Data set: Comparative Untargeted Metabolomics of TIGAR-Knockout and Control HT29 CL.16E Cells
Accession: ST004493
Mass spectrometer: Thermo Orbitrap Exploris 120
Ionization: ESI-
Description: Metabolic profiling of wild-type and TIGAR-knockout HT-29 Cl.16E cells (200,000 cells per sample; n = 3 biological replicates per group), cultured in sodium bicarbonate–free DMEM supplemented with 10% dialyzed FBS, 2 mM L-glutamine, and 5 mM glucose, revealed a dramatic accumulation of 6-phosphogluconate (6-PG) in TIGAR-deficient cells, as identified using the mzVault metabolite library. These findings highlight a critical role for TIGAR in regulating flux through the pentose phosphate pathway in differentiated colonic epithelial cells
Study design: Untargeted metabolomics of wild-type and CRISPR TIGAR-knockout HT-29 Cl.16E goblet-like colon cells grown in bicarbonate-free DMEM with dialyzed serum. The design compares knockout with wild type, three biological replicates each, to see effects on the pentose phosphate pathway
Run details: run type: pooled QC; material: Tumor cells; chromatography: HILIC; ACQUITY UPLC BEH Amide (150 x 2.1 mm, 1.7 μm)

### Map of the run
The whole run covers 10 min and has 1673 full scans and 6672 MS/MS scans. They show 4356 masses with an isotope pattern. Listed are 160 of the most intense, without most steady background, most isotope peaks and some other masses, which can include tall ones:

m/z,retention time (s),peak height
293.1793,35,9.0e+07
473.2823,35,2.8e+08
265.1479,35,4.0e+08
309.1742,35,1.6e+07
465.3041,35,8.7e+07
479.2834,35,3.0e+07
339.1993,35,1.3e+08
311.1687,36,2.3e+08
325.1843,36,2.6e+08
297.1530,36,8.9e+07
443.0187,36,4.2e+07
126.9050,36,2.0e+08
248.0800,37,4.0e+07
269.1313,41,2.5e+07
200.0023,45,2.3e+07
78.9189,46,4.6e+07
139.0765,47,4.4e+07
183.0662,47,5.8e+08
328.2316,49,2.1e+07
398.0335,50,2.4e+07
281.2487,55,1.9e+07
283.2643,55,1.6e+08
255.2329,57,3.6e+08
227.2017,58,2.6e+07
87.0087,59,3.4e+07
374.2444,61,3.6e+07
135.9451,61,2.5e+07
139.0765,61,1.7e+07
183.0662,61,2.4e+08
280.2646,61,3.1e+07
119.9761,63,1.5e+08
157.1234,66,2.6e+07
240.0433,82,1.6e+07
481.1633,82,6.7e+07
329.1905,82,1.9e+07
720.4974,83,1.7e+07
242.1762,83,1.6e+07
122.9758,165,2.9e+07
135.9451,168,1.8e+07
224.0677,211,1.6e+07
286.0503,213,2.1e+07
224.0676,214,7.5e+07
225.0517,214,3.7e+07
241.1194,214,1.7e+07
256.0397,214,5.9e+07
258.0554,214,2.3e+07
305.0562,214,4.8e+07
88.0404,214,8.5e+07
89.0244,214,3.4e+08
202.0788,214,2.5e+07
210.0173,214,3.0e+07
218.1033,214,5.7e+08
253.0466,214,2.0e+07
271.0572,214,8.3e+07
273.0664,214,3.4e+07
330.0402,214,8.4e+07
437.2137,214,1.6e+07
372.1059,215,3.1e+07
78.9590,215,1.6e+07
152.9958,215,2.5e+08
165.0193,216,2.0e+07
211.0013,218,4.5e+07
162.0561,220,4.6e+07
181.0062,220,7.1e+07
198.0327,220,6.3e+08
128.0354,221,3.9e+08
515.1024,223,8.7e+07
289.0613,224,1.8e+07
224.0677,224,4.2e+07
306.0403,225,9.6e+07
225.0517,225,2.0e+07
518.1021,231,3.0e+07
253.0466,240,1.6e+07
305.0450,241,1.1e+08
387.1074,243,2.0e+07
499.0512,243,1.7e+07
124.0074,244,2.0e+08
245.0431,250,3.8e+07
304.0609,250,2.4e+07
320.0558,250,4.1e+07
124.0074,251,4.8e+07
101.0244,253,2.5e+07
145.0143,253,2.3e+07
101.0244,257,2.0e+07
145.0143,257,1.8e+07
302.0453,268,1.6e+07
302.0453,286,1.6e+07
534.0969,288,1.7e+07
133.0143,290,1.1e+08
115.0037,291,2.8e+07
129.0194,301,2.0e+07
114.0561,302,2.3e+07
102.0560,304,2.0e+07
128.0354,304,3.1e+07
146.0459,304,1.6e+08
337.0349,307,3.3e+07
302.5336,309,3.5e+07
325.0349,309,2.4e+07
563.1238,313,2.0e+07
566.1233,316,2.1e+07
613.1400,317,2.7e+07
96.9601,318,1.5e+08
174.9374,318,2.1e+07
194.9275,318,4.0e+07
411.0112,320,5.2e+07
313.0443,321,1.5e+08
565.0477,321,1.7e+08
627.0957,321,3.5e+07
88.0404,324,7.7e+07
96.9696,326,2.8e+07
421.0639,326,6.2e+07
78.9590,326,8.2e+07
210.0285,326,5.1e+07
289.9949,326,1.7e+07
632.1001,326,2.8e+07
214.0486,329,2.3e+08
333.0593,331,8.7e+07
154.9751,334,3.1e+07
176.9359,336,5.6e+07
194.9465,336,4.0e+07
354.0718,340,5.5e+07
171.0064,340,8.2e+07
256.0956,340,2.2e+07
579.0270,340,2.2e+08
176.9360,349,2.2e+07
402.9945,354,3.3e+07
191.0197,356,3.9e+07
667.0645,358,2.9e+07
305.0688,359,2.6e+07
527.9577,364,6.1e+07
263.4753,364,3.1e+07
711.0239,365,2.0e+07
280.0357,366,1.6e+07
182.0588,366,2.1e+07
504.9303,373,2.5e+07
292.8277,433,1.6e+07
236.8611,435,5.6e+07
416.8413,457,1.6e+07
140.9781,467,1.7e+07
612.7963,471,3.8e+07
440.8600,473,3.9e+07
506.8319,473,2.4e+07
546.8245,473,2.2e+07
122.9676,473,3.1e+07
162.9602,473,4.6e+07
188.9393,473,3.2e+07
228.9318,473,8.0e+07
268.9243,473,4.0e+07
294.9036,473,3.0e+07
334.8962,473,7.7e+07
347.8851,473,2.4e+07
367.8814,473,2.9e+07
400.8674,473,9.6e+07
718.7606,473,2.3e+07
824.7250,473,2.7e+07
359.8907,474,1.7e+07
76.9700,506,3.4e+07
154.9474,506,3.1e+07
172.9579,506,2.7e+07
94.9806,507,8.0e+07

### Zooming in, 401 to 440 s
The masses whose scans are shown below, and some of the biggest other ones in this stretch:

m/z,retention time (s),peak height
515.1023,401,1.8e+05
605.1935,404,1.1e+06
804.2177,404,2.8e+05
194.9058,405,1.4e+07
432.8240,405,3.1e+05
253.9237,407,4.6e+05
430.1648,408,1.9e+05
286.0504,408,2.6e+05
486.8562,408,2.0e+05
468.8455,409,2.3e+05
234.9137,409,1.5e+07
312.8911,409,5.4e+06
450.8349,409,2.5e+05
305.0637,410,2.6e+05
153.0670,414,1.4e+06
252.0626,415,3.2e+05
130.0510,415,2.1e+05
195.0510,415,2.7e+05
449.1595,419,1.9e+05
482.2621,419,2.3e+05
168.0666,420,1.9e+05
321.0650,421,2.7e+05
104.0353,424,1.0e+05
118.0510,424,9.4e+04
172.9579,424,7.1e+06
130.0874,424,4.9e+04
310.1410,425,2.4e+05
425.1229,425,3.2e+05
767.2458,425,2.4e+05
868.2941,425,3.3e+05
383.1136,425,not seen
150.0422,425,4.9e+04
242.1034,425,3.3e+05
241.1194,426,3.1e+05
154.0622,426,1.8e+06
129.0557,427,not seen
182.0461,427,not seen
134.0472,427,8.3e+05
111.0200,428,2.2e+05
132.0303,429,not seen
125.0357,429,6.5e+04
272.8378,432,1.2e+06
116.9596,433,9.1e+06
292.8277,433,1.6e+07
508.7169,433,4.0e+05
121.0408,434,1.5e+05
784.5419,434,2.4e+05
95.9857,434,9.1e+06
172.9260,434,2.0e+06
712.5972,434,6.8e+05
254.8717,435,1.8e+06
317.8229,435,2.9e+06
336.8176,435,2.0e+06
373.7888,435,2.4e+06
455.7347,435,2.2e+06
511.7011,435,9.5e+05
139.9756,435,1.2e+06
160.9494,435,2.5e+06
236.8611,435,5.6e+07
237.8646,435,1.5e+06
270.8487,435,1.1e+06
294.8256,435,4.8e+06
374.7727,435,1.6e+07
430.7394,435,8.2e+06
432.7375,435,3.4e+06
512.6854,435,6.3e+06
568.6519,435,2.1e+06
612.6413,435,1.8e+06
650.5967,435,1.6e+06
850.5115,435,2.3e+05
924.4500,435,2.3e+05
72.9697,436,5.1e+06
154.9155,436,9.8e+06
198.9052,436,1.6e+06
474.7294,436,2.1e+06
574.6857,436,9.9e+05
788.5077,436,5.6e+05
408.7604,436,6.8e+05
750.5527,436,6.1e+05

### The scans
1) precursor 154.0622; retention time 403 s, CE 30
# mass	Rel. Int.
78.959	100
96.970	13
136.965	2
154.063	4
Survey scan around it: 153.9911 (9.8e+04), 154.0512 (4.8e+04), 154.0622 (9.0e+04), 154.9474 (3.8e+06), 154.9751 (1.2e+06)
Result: Tentative composition C6H8N3O2-. Some main peaks are unassigned, so the spectrum may be mixed. The spectrum may be mixed.

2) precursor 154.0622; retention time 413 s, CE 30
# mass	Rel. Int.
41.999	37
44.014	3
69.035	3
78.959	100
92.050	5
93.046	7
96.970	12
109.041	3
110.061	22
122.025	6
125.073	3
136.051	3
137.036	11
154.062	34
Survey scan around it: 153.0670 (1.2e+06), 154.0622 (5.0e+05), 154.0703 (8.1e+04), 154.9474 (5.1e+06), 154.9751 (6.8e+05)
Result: Composition C6H8N3O2-; not identified further. This scan alone may not settle the call.

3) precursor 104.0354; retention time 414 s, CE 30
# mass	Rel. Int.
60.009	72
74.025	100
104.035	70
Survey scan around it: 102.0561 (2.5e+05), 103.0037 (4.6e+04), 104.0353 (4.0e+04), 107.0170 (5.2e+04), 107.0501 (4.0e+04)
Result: Composition C3H6NO3-; not identified further. This scan alone may not settle the call.
Structure candidates for C3H7NO3 [M-H]-, most likely first:
0.21 SERINE, NC(CO)C(=O)O
0.03 2-methyl-1-oxidoaziridin-1-ium-2,3-diol, CC1(O)C(O)[NH+]1[O-]
0.76 none of these
Peak assignments:
60.009 = CH2NO2-
74.025 = C2H4NO2-
104.035 = C3H6NO3- (precursor)

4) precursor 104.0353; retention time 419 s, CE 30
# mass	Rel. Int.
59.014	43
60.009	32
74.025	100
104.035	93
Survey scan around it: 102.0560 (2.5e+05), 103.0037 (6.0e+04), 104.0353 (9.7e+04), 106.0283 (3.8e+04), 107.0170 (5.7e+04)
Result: Likely formula C3H7NO3 ([M-H]-, ion C3H6NO3-).
Structure candidates for C3H7NO3 [M-H]-, most likely first:
0.15 2-nitro-1-propanol, CC(CO)[N+](=O)[O-]
0.10 SERINE, NC(CO)C(=O)O
0.03 3-Nitropropanol, O=[N+]([O-])CCCO
0.03 N,N-bis(hydroxymethyl)formamide, O=CN(CO)CO
0.69 none of these
Peak assignments:
59.014 = C2H3O2-
60.009 = CH2NO2-
74.025 = C2H4NO2-
104.035 = C3H6NO3- (precursor)

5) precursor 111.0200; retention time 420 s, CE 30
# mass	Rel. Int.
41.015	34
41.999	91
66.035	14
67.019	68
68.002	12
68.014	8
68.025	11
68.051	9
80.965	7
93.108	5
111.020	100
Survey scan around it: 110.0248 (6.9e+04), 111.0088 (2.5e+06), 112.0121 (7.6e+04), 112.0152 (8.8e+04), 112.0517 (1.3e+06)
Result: Likely formula C4H4N2O2 ([M-H]-, ion C4H3N2O2-).
Structure candidates for C4H4N2O2 [M-H]-, most likely first:
0.24 Uracil, O=c1cc[nH]c(=O)[nH]1
0.08 5-methylimidazole-2,4-dione, CC1=NC(=O)NC1=O
0.03 2-methyl-1H-imidazole-4,5-dione, CC1=NC(=O)C(=O)N1
0.65 none of these
Peak assignments:
41.999 = CNO-
68.002 = C2N2O-•
68.014 = C3H2NO-
111.020 = C4H3N2O2- (precursor)

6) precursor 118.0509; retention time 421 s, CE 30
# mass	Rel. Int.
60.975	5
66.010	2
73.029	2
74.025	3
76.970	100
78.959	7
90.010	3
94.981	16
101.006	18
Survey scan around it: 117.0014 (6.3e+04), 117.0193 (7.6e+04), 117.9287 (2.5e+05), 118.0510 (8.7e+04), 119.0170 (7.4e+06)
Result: Tentative composition C4H8NO3-. Some main peaks are unassigned, so the spectrum may be mixed. The spectrum may be mixed.

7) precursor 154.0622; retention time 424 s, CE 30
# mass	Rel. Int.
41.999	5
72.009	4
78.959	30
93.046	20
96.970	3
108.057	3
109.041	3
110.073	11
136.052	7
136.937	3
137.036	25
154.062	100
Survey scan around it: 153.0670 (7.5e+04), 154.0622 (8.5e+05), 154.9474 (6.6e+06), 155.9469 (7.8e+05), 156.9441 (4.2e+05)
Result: Composition C6H8N3O2-; not identified further.
Peak assignments:
41.999 = CNO-
72.009 = C2H2NO2-
93.046 = C5H5N2-
108.057 = C5H6N3-
109.041 = C5H5N2O-
110.073 = C5H8N3-
136.052 = C6H6N3O-
137.036 = C6H5N2O2-
154.062 = C6H8N3O2- (precursor)

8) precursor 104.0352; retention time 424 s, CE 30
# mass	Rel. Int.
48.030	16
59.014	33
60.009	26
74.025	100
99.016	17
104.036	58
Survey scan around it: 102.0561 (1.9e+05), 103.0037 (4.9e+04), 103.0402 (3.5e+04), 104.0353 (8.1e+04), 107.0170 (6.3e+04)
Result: Likely formula C3H7NO3 ([M-H]-, ion C3H6NO3-).
Structure candidates for C3H7NO3 [M-H]-, most likely first:
0.24 SERINE, NC(CO)C(=O)O
0.10 N,2-dihydroxy-N-methylacetamide, CN(O)C(=O)CO (in silico)
0.03 3-(hydroxyamino)propanoic acid, O=C(O)CCNO
0.63 none of these
Peak assignments:
59.014 = C2H3O2-
60.009 = CH2NO2-
74.025 = C2H4NO2-
104.036 = C3H6NO3- (precursor)

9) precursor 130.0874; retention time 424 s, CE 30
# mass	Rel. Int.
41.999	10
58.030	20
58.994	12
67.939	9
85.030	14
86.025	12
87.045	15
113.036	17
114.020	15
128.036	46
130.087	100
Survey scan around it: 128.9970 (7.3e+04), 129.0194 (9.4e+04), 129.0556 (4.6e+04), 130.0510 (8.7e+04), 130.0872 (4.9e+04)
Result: Composition C6H12NO2-; not identified further. The spectrum may be mixed.

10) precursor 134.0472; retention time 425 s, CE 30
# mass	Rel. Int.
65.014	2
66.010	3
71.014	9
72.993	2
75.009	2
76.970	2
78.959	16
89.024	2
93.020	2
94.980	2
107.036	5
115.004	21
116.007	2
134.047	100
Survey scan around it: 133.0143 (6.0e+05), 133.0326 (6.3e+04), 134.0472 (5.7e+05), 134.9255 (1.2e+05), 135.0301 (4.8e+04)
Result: Composition C5H4N5-; not identified further.

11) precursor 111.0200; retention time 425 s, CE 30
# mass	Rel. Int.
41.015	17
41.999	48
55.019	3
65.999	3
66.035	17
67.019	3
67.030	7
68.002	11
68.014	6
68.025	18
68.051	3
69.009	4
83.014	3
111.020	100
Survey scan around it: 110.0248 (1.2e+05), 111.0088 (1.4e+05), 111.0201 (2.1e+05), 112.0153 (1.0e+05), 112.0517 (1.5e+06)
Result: Likely formula C4H4N2O2 ([M-H]-, ion C4H3N2O2-).
Structure candidates for C4H4N2O2 [M-H]-, most likely first:
0.23 Uracil, O=c1cc[nH]c(=O)[nH]1
0.08 5-methylimidazole-2,4-dione, CC1=NC(=O)NC1=O
0.69 none of these
Peak assignments:
41.999 = CNO-
55.019 = C3H3O-
65.999 = C3NO-
67.030 = C3H3N2-
68.002 = C2N2O-•
68.014 = C3H2NO-
69.009 = C2HN2O-
111.020 = C4H3N2O2- (precursor)

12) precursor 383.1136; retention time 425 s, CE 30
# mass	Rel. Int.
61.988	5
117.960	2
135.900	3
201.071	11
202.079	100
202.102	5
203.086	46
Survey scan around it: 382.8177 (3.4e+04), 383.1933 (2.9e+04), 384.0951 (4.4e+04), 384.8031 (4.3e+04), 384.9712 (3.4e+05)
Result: Formula only (level 4): C21H20O7, [M-H]-.
Peak assignments:
201.071 = C16H9-

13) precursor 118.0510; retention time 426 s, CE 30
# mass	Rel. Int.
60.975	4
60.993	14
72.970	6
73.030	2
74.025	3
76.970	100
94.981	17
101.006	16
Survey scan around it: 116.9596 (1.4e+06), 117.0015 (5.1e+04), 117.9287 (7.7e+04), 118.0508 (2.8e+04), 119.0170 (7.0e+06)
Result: Likely formula C4H9NO3 ([M-H]-, ion C4H8NO3-). Some main peaks are unassigned, so the spectrum may be mixed. The spectrum may be mixed.

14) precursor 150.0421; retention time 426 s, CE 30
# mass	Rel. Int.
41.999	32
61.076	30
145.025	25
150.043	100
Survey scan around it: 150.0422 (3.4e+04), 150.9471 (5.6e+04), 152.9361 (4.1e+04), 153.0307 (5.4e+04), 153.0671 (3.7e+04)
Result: Composition C5H4N5O-; not identified further.

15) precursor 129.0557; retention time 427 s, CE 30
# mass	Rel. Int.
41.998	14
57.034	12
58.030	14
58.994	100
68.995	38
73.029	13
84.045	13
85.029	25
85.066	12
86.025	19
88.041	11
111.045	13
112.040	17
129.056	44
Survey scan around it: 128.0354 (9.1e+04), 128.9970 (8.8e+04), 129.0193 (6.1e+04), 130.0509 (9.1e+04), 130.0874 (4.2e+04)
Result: Composition C6H9O3-; not identified further.

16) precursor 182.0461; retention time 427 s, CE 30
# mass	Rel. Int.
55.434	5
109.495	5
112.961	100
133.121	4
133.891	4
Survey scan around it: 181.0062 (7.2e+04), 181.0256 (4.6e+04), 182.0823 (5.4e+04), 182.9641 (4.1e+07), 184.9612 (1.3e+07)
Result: Tentative composition C8H8NO4-. Another ion of the same compound would help confirm this. Some main peaks are unassigned, so the spectrum may be mixed.

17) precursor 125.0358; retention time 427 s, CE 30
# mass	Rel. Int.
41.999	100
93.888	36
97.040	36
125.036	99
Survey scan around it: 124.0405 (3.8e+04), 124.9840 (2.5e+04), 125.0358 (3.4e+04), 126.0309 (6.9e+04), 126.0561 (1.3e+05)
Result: Tentative composition C5H5N2O2-.
Peak assignments:
41.999 = CNO-
97.040 = C4H5N2O-
125.036 = C5H5N2O2- (precursor)

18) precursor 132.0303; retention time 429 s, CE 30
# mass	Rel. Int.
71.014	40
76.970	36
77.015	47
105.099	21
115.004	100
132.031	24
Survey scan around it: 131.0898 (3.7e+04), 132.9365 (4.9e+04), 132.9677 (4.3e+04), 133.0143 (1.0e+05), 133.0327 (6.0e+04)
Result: Composition C4H6NO4-; not identified further.
Peak assignments:
71.014 = C3H3O2-
115.004 = C4H3O4-
132.031 = C4H6NO4- (precursor)

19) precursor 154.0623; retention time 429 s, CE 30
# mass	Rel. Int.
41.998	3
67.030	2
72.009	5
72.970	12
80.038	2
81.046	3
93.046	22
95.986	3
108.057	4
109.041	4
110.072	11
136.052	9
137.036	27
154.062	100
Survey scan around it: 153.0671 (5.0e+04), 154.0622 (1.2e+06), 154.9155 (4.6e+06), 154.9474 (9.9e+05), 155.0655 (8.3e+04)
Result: [M-H]-, C6H9N3O2, n1c[nH]cc1CC(N)C(=O)O, histidine [level 2].
Peak assignments:
41.998 = CNO-
67.030 = C3H3N2-
72.009 = C2H2NO2-
81.046 = C4H5N2- (*Cc1c[nH]cn1)
93.046 = C5H5N2-
108.057 = C5H6N3-
109.041 = C5H5N2O-
110.072 = C5H8N3-
136.052 = C6H6N3O-
137.036 = C6H5N2O2-
154.062 = C6H8N3O2- (precursor)

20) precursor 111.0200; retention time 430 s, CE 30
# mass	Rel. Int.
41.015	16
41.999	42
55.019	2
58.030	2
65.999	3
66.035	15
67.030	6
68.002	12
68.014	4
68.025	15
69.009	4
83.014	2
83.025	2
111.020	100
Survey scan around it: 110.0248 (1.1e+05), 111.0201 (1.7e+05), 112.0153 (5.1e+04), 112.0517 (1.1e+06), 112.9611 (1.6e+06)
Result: Likely formula C4H4N2O2 ([M-H]-, ion C4H3N2O2-).
Structure candidates for C4H4N2O2 [M-H]-, most likely first:
0.23 Uracil, O=c1cc[nH]c(=O)[nH]1
0.08 5-methylimidazole-2,4-dione, CC1=NC(=O)NC1=O
0.69 none of these
Peak assignments:
41.999 = CNO-
65.999 = C3NO-
67.030 = C3H3N2-
68.002 = C2N2O-•
68.014 = C3H2NO-
69.009 = C2HN2O-
83.025 = C3H3N2O-
111.020 = C4H3N2O2- (precursor)

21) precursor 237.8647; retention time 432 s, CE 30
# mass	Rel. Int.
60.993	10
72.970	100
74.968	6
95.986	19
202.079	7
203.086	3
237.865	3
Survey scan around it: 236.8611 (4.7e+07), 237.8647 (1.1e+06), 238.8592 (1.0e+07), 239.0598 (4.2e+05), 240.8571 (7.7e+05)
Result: Likely inorganic or metal-containing ion.

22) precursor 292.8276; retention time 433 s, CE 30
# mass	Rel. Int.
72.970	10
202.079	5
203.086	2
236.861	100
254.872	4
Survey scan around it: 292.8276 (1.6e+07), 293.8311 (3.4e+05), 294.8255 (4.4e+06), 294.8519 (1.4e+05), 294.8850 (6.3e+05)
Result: Likely inorganic or metal-containing ion.

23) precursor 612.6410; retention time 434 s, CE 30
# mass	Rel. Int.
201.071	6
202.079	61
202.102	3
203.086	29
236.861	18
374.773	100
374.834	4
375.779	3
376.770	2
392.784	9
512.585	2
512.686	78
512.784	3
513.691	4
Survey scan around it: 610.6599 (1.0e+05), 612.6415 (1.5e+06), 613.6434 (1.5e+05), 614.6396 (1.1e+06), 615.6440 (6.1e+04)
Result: Likely inorganic or metal-containing ion.

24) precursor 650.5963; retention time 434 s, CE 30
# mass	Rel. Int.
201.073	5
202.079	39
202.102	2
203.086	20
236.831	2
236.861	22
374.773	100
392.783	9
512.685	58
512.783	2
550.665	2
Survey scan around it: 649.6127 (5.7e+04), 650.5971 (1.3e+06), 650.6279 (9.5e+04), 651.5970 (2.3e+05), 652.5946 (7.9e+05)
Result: Likely inorganic or metal-containing ion.

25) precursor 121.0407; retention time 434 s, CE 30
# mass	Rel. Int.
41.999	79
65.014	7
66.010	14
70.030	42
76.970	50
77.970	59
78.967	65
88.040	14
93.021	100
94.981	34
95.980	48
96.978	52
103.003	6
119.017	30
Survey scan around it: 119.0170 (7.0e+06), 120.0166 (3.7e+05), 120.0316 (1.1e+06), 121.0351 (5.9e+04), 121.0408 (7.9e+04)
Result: No confident match or formula. The spectrum may be mixed.

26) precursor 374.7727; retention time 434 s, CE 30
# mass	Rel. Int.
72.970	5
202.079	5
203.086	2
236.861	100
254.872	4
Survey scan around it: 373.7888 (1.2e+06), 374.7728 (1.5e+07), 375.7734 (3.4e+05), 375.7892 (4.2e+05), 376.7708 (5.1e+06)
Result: Likely inorganic or metal-containing ion.

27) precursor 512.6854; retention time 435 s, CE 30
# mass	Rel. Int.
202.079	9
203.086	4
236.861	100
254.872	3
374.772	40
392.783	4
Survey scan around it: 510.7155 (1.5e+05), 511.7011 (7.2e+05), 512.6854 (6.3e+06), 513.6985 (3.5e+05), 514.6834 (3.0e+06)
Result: Likely inorganic or metal-containing ion.

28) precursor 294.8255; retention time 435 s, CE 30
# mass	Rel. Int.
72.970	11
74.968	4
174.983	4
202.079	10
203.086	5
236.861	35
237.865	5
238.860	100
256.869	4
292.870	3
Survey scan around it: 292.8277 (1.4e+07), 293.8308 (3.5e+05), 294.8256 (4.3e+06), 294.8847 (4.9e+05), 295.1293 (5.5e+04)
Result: Likely inorganic or metal-containing ion.

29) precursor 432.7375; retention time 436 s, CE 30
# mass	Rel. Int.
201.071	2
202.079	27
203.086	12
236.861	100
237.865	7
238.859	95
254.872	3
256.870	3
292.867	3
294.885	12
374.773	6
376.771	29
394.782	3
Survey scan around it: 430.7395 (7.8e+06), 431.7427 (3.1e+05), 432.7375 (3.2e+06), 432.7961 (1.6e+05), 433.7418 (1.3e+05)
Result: Likely inorganic or metal-containing ion.

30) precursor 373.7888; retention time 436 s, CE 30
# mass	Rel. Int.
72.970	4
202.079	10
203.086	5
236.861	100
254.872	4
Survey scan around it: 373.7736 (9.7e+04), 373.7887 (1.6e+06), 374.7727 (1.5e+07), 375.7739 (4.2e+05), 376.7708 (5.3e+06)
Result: Likely inorganic or metal-containing ion.

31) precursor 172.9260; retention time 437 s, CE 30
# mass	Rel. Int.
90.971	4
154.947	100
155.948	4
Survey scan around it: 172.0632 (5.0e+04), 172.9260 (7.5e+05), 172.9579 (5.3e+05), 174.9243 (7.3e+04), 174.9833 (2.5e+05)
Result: Likely inorganic or metal-containing ion.

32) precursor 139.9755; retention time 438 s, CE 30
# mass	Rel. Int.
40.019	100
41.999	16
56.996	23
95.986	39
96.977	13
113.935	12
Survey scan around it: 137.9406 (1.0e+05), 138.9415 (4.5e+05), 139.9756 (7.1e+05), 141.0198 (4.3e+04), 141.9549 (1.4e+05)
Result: Losses from the precursor: CO2 to 95.986, H3PO4 to 41.999.

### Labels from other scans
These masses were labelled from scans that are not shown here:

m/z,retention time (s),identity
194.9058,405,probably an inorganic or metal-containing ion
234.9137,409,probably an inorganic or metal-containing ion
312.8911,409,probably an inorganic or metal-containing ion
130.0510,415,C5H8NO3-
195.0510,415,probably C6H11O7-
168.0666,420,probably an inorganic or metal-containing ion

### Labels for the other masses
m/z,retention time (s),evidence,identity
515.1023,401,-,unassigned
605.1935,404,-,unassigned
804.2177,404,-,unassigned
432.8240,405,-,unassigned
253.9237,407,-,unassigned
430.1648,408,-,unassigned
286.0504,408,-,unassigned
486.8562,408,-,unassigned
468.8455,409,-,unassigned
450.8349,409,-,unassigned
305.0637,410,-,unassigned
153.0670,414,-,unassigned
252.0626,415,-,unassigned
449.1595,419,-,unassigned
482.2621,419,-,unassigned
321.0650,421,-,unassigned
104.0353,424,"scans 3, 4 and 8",probably C3H7NO3 [M-H]-
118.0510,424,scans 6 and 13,probably C4H9NO3 [M-H]- (the spectrum may be mixed)
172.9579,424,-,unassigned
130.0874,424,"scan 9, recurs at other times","probably C6H12NO2- (the spectrum may be mixed) (perhaps background, or a peak's tail)"
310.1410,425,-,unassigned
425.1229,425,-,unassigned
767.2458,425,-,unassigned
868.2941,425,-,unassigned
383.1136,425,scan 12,"probably C21H20O7 [M-H]- (not in the survey scan, so doubtful)"
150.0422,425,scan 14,probably C5H4N5O-
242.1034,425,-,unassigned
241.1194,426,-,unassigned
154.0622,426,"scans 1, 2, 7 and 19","putatively histidine, C6H9N3O2 [M-H]-"
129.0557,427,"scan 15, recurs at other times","probably C6H9O3- (not in the survey scan, so doubtful) (perhaps background, or a peak's tail)"
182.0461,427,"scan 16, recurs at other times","tentatively C8H8NO4- (the spectrum may be mixed) (not in the survey scan, so doubtful) (perhaps background, or a peak's tail)"
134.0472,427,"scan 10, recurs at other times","probably C5H4N5- (perhaps background, or a peak's tail)"
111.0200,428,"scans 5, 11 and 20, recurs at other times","probably C4H4N2O2 [M-H]- (perhaps background, or a peak's tail)"
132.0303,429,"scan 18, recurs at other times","C4H6NO4- (not in the survey scan, so doubtful) (perhaps background, or a peak's tail)"
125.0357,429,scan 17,tentatively C5H5N2O2-
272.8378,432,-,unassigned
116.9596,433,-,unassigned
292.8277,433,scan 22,probably an inorganic or metal-containing ion
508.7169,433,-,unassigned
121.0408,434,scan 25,unassigned
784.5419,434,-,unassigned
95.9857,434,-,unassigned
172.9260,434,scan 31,probably an inorganic or metal-containing ion
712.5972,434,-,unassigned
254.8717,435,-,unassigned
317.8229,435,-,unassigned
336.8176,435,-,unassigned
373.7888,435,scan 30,probably an inorganic or metal-containing ion
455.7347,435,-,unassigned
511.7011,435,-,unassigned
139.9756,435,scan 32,unassigned
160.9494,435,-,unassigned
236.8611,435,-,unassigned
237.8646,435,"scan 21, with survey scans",probably an isotope peak of 236.8611
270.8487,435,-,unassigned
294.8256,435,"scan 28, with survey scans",probably an isotope peak of 292.8277
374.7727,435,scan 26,probably an inorganic or metal-containing ion
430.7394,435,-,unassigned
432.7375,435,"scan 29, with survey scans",probably an isotope peak of 430.7394
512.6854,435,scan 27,probably an inorganic or metal-containing ion
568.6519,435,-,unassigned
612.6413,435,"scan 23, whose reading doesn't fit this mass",unassigned
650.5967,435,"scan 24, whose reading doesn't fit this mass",unassigned
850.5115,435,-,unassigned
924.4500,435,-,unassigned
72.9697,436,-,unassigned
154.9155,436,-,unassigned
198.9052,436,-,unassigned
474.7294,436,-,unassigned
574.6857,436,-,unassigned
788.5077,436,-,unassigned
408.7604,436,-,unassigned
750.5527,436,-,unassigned